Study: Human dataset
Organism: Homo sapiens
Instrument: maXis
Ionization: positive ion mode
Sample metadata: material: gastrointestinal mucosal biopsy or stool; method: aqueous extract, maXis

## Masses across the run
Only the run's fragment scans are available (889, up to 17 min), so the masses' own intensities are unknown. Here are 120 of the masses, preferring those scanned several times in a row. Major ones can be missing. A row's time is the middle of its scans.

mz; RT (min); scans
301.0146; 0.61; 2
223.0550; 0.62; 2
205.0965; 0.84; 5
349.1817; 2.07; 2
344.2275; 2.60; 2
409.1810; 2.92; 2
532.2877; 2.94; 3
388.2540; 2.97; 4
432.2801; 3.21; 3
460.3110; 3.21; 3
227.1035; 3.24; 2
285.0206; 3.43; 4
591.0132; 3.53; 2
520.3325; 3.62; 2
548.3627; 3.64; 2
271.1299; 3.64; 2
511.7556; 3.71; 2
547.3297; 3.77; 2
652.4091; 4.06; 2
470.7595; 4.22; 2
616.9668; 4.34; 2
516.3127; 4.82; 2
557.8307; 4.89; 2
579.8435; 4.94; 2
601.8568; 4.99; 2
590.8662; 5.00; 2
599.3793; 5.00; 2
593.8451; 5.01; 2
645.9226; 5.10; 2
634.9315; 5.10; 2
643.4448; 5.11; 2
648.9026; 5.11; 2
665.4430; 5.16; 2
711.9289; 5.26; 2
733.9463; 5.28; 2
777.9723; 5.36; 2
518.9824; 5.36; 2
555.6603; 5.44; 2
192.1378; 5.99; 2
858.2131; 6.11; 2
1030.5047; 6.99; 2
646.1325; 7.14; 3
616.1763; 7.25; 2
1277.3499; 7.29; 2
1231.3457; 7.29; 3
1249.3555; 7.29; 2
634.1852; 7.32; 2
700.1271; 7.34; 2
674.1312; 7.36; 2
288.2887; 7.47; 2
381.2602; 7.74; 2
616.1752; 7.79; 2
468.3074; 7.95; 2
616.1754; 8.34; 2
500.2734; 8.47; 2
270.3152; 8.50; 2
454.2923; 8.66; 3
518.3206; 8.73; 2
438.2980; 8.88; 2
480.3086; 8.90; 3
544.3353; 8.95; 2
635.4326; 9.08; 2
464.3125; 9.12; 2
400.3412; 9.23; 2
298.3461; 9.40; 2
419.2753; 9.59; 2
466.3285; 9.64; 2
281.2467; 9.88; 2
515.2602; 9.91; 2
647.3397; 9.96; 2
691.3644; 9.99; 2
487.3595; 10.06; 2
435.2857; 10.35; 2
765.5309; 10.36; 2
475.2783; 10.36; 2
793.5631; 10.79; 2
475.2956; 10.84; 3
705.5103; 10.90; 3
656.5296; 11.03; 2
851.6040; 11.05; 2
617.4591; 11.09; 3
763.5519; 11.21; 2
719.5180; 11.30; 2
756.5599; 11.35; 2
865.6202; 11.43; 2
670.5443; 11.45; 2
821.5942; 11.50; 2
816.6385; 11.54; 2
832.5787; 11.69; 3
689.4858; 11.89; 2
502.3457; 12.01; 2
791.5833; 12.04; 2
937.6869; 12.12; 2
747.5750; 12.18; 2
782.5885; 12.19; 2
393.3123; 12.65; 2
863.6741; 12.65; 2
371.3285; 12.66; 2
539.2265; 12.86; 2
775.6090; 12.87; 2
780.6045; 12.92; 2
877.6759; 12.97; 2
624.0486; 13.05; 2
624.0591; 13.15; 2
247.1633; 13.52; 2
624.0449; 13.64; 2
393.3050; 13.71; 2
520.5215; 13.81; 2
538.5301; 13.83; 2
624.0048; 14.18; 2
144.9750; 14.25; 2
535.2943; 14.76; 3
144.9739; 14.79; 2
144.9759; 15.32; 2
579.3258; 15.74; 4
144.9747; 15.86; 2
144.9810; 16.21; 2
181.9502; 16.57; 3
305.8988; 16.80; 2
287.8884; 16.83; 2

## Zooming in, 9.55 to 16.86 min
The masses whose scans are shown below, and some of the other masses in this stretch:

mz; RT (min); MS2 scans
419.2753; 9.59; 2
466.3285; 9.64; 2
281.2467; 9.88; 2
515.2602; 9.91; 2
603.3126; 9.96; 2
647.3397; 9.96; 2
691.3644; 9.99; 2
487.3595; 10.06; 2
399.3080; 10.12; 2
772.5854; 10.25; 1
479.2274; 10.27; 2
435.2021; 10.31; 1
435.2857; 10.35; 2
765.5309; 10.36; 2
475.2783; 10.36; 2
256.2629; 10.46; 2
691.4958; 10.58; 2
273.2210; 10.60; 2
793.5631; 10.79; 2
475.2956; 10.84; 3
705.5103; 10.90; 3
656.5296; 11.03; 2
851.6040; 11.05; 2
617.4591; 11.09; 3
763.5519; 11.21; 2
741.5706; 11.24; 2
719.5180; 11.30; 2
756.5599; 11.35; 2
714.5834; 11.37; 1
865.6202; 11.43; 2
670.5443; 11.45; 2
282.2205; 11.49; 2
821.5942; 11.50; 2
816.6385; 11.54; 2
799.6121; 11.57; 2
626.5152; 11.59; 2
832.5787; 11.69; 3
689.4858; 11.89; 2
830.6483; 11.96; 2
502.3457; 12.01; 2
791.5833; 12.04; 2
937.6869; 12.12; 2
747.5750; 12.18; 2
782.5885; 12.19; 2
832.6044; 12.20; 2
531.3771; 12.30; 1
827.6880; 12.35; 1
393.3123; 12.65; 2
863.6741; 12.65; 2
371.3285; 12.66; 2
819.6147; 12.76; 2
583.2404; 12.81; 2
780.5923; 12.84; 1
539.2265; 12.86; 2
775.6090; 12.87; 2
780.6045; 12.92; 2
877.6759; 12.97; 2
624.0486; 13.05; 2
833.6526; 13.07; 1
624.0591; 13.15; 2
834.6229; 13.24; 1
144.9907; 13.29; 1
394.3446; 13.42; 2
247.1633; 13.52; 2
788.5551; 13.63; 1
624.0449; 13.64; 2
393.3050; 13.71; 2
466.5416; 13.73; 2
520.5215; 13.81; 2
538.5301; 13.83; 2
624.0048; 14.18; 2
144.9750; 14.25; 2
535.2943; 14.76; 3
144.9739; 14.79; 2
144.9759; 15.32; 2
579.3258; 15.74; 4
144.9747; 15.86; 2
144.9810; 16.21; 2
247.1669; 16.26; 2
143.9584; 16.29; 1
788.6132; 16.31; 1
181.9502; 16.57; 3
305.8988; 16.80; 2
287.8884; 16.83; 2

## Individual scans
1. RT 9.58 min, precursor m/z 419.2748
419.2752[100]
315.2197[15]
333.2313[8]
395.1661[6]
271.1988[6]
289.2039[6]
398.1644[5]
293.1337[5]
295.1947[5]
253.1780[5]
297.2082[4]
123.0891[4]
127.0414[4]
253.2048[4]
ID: No annotation.

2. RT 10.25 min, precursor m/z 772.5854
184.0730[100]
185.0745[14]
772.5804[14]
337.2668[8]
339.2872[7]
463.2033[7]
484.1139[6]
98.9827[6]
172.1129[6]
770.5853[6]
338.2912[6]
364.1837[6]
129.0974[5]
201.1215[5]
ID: Ion formula C43H83NO8P+; adduct and structure open. (p = 0.98). Class: Glycerophospholipids.
Fragment ions: 98.9827 H4O4P+; 172.1129 C12H14N+; 184.0730 C5H15NO4P+; 339.2872 C21H39O3+; 772.5804 C43H83NO8P+ precursor

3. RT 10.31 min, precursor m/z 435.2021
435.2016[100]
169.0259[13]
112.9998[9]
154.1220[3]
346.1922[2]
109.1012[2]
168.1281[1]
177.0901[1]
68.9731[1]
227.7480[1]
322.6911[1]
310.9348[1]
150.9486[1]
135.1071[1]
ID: Small ions: 109.1012 C8H13+.

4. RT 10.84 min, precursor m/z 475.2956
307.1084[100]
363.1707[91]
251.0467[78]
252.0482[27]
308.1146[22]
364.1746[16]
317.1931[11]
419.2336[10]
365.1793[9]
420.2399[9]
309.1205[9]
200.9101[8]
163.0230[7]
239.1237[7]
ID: Tentative composition C28H44O4P+. The call may need more than this one scan. (p = 0.53).
Fragment ions: 307.1084 C16H20O4P+; 363.1707 C20H28O4P+; 419.2336 C24H36O4P+
Candidates for C28H43O4P [M+H]+, with the chance of each: bis(2,4-ditert-butylphenyl) hydrogen phosphate, CC(C)(C)c1ccc(OP(=O)(O)Oc2ccc(C(C)(C)C)cc2C(C)(C)C)c(C(C)(C)C)c1 (16%); bis(3,5-ditert-butyl-4-hydroxyphenyl)phosphinic acid, CC(C)(C)c1cc(P(=O)(O)c2cc(C(C)(C)C)c(O)c(C(C)(C)C)c2)cc(C(C)(C)C)c1O (3%); other (81%)

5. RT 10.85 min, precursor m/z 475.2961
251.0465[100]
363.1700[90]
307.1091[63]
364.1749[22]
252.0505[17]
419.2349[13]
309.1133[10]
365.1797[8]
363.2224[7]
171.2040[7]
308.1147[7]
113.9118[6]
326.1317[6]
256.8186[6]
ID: Tentatively bis(2,4-ditert-butylphenyl) hydrogen phosphate, CC(C)(C)c1ccc(OP(=O)(O)Oc2ccc(C(C)(C)C)cc2C(C)(C)C)c(C(C)(C)C)c1 (C28H43O4P, [M+H]+). (p = 0.67).
Fragment ions: 307.1091 C16H20O4P+; 363.1700 C20H28O4P+; 419.2349 C24H36O4P+
Candidates for C28H43O4P [M+H]+, with the chance of each: bis(2,4-ditert-butylphenyl) hydrogen phosphate, CC(C)(C)c1ccc(OP(=O)(O)Oc2ccc(C(C)(C)C)cc2C(C)(C)C)c(C(C)(C)C)c1 (67%); other (33%)

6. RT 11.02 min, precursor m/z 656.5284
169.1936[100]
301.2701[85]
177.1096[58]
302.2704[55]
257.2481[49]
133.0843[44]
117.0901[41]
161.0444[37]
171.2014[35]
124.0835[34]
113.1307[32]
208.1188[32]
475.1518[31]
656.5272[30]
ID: Tentative composition C34H74NO10+. Some main peaks are unassigned, so the spectrum may be mixed.

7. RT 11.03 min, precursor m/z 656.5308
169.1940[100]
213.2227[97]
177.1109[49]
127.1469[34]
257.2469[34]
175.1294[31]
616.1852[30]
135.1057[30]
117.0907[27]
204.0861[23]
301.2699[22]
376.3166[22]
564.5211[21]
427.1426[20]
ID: Small ions: 169.1940 C12H25+, 127.1469 C9H19+.

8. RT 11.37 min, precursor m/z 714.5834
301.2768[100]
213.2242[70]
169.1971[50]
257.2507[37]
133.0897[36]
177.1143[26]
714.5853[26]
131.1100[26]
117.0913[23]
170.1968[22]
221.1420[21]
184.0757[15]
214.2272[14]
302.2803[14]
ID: Unknown.

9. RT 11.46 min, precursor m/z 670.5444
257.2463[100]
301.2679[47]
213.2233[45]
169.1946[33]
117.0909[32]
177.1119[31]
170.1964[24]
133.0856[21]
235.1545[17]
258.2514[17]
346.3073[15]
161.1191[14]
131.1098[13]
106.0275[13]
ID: Small ions: 169.1946 C12H25+.

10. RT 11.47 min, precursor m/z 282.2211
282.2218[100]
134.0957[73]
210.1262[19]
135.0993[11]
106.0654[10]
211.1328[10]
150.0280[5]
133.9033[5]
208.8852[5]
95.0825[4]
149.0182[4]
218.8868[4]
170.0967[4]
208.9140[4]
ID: Tentatively DBDPA, CC(C)(C)c1ccc(Nc2ccc(C(C)(C)C)cc2)cc1 or a related isomer (C20H27N, [M+H]+). (p = 0.52).
Fragment ions: 106.0654 C7H8N+; 134.0957 C9H12N+; 170.0967 C12H12N+; 210.1262 C15H16N+; 282.2218 C20H28N+ precursor
Candidates for C20H27N [M+H]+, with the chance of each: DBDPA, CC(C)(C)c1ccc(Nc2ccc(C(C)(C)C)cc2)cc1 (44%); N-phenyl-4-(2,4,4-trimethylpentan-2-yl)aniline, CC(C)(C)CC(C)(C)c1ccc(Nc2ccccc2)cc1 (14%); other (42%)

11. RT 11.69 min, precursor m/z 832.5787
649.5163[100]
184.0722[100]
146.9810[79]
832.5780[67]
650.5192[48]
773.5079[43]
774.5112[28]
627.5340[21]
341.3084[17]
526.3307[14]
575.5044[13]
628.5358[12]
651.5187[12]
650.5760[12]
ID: Tentative composition C46H84NNaO8P+. (p = 0.61).
Fragment ions: 146.9810 C2H5NaO4P+; 575.5044 C37H67O4+; 773.5079 C43H75NaO8P+; 832.5780 C46H84NNaO8P+ precursor

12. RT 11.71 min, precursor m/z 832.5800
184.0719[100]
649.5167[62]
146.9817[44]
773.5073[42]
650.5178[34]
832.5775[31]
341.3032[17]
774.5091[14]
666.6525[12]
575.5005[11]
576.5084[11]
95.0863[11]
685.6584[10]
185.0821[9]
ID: Tentative composition C46H84NNaO8P+. (p = 0.61).
Fragment ions: 95.0863 C7H11+; 146.9817 C2H5NaO4P+; 341.3032 C21H41O3+; 773.5073 C43H75NaO8P+; 832.5775 C46H84NNaO8P+ precursor

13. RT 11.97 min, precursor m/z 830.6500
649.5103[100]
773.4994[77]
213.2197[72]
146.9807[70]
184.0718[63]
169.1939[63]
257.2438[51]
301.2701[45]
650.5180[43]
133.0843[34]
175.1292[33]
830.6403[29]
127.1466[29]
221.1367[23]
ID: Small ions: 169.1939 C12H25+, 127.1466 C9H19+.

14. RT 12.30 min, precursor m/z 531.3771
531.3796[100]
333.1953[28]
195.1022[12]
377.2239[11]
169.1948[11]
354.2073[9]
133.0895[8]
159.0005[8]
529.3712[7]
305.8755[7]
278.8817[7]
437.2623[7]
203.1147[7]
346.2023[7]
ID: Small ions: 169.1948 C12H25+.

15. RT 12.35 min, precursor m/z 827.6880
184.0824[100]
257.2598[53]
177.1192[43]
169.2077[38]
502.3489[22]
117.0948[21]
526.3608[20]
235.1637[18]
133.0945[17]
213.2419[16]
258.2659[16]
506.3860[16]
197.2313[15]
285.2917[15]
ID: Tentative composition C51H91N2O6+. This ion alone may not settle the call.

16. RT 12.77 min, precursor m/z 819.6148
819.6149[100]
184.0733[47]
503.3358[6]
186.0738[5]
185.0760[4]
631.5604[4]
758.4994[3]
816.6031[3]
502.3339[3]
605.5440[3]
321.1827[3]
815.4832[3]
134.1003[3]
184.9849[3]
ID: Probably PC 36:2;O, C44H84NO9P, as [M+NH4]+. (p = 0.74).
Fragment ions: 184.0733 C5H15NO4P+; 184.9849 C3H6O7P+; 819.6149 C44H88N2O9P+ precursor

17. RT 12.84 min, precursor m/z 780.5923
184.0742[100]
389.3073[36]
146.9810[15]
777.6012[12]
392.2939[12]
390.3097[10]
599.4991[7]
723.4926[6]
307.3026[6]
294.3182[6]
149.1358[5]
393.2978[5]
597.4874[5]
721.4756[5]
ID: Ion formula C45H83NO7P+; adduct and structure open. (p = 0.99).
Fragment ions: 599.4991 C39H67O4+

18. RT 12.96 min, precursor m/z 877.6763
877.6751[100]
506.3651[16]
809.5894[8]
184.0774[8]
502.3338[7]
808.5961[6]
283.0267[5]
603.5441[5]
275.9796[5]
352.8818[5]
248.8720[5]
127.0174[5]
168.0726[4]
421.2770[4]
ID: No confident match or formula.

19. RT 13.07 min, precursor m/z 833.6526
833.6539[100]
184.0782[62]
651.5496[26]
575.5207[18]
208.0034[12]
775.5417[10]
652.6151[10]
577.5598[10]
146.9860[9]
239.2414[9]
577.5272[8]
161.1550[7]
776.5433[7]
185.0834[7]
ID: Tentative composition C49H90N2O6P+.

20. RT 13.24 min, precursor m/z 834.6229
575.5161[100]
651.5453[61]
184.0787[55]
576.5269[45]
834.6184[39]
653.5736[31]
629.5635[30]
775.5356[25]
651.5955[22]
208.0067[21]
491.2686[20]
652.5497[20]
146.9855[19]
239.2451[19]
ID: Unassigned.

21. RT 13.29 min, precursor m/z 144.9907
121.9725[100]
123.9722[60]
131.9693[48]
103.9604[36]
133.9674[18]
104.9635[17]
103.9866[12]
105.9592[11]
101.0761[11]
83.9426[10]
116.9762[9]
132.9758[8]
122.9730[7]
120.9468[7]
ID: Likely inorganic or metal-containing ion. (p = 0.80)

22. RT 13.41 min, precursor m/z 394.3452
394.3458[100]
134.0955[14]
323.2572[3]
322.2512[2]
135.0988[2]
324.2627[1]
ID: C28H44N+; most likely C28H43N as [M+H]+. No structure assigned. (p = 0.92).
Fragment ions: 134.0955 C9H12N+; 322.2512 C23H32N+; 394.3458 C28H44N+ precursor

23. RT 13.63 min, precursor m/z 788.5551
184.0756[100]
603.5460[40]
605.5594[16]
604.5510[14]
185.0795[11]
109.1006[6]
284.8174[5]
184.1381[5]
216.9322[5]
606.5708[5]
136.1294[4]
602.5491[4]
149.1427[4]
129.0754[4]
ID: Tentative composition C46H79NO7P+. This ion alone may not settle the call. (p = 0.52).
Fragment ions: 109.1006 C8H13+; 184.0756 C12H10NO+; 602.5491 C39H72NO3+; 605.5594 C43H73O+

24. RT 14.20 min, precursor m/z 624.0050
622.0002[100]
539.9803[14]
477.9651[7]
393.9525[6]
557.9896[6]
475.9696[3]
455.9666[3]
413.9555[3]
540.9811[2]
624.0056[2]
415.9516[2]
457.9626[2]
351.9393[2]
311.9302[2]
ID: Likely inorganic or metal-containing ion. (p = 0.80)

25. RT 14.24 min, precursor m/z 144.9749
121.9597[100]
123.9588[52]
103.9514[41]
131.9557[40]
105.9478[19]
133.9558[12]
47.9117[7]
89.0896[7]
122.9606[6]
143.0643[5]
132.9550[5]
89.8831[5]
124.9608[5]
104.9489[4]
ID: Likely inorganic or metal-containing ion. (p = 0.80)

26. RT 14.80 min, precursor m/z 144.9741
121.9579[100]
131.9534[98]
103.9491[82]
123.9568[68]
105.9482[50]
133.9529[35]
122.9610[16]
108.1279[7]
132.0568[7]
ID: Likely inorganic or metal-containing ion. (p = 0.80)

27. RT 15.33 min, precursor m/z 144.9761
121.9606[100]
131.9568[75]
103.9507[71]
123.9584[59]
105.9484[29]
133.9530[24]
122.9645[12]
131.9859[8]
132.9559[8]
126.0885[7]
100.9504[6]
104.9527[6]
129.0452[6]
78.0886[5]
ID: Likely inorganic or metal-containing ion. (p = 0.80)

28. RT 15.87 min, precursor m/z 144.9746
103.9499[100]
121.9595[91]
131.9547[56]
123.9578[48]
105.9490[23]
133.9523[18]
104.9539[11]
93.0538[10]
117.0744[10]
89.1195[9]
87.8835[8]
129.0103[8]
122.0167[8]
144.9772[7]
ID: Likely inorganic or metal-containing ion. (p = 0.80)

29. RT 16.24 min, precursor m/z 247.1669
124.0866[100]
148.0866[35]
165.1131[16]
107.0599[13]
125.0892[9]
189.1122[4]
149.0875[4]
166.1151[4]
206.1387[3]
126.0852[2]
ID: Tentative composition C12H19N6+. (p = 0.74).
Fragment ions: 107.0599 C6H7N2+; 124.0866 C6H10N3+; 148.0866 C8H10N3+; 165.1131 C8H13N4+; 189.1122 C10H13N4+

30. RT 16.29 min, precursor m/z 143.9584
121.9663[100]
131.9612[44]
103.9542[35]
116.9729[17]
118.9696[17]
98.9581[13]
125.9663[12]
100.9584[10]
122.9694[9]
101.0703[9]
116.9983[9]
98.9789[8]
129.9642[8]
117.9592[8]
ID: Likely inorganic or metal-containing ion. (p = 0.80)

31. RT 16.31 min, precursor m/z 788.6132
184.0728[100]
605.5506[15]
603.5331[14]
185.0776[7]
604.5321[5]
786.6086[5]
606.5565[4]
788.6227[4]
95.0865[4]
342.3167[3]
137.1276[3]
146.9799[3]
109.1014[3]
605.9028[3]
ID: C44H87NO8P+; most likely C44H86NO8P as [M+H]+. No structure assigned. (p = 0.93). Class: Glycerophospholipids.
Fragment ions: 184.0728 C5H15NO4P+; 603.5331 C39H71O4+; 605.5506 C39H73O4+; 788.6227 C44H87NO8P+ precursor

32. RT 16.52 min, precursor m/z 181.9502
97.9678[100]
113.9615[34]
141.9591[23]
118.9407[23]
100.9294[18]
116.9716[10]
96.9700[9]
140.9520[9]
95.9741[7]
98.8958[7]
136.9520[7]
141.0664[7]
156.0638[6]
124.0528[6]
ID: Likely inorganic or metal-containing ion. (p = 0.80)

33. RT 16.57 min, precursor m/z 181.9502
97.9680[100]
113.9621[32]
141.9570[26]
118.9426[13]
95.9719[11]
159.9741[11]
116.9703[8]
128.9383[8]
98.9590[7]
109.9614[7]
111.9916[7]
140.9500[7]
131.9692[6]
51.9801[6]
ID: Likely inorganic or metal-containing ion. This scan alone may not settle the call. (p = 0.78)

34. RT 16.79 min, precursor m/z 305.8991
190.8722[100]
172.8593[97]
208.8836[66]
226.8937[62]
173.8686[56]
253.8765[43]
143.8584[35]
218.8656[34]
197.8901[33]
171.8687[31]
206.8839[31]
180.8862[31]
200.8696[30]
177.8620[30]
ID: Likely inorganic or metal-containing ion. This scan alone may not settle the call. (p = 0.78)

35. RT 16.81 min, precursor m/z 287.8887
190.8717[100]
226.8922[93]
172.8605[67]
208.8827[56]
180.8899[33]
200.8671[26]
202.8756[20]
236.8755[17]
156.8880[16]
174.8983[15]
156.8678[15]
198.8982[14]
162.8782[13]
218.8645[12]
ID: Likely inorganic or metal-containing ion. (p = 0.80)

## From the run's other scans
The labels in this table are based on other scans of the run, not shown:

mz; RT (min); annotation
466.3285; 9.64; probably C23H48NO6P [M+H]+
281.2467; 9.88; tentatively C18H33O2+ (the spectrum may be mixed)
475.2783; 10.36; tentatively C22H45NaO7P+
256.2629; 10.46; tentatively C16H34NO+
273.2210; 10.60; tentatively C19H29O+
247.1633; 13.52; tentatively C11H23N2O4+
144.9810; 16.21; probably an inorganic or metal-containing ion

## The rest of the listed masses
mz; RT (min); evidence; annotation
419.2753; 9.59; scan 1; unassigned
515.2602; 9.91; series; likely an ethoxylated polymer, one of a series 44.026 Da apart in neutral mass
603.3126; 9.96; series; likely an ethoxylated polymer, one of a series 44.026 Da apart in neutral mass
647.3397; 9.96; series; likely an ethoxylated polymer, one of a series 44.026 Da apart in neutral mass
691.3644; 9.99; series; likely an ethoxylated polymer, one of a series 44.026 Da apart in neutral mass
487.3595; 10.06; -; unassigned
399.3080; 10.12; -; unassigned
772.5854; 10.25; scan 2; C43H83NO8P+
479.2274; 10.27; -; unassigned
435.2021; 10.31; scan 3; unassigned
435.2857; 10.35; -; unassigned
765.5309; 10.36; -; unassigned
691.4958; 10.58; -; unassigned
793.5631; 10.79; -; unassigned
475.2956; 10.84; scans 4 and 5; tentatively bis(2,4-ditert-butylphenyl) hydrogen phosphate, C28H43O4P [M+H]+, usually a lab contaminant
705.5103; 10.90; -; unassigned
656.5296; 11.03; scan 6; tentatively C34H74NO10+ (the spectrum may be mixed)
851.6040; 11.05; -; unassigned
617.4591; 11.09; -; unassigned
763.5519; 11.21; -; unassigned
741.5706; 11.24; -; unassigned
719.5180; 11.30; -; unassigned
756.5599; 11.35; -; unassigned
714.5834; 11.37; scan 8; unassigned
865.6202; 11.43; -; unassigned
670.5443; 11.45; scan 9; unassigned
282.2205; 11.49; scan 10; tentatively DBDPA or an isomer, C20H27N [M+H]+, usually a lab contaminant
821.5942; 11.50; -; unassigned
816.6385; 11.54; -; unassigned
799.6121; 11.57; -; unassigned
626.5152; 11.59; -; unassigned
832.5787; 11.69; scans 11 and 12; tentatively C46H84NNaO8P+
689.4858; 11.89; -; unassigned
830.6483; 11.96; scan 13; unassigned
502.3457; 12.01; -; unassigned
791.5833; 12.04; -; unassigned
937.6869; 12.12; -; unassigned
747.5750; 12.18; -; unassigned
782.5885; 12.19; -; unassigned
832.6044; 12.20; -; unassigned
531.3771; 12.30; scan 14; unassigned
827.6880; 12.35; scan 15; tentatively C51H91N2O6+
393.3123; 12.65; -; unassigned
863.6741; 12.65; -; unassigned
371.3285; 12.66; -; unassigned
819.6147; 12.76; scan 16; likely PC 36:2;O, C44H84NO9P [M+NH4]+
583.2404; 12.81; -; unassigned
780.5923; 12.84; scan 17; C45H83NO7P+
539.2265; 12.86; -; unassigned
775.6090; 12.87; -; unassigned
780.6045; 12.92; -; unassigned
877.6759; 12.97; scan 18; unassigned
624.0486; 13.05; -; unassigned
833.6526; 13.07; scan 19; tentatively C49H90N2O6P+
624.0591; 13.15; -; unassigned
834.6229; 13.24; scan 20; unassigned
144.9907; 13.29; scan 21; probably an inorganic or metal-containing ion
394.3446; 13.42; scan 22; probably C28H43N [M+H]+
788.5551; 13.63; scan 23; tentatively C46H79NO7P+
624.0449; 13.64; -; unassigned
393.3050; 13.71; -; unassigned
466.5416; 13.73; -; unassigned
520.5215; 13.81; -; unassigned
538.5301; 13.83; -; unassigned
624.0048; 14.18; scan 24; probably an inorganic or metal-containing ion
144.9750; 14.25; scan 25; probably an inorganic or metal-containing ion
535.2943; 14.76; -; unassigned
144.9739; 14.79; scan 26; probably an inorganic or metal-containing ion
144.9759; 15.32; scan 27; probably an inorganic or metal-containing ion
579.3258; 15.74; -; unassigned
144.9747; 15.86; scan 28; probably an inorganic or metal-containing ion
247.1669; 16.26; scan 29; tentatively C12H19N6+
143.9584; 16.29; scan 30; probably an inorganic or metal-containing ion
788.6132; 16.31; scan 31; probably C44H86NO8P [M+H]+
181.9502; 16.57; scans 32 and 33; probably an inorganic or metal-containing ion
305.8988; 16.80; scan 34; probably an inorganic or metal-containing ion
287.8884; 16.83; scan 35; probably an inorganic or metal-containing ion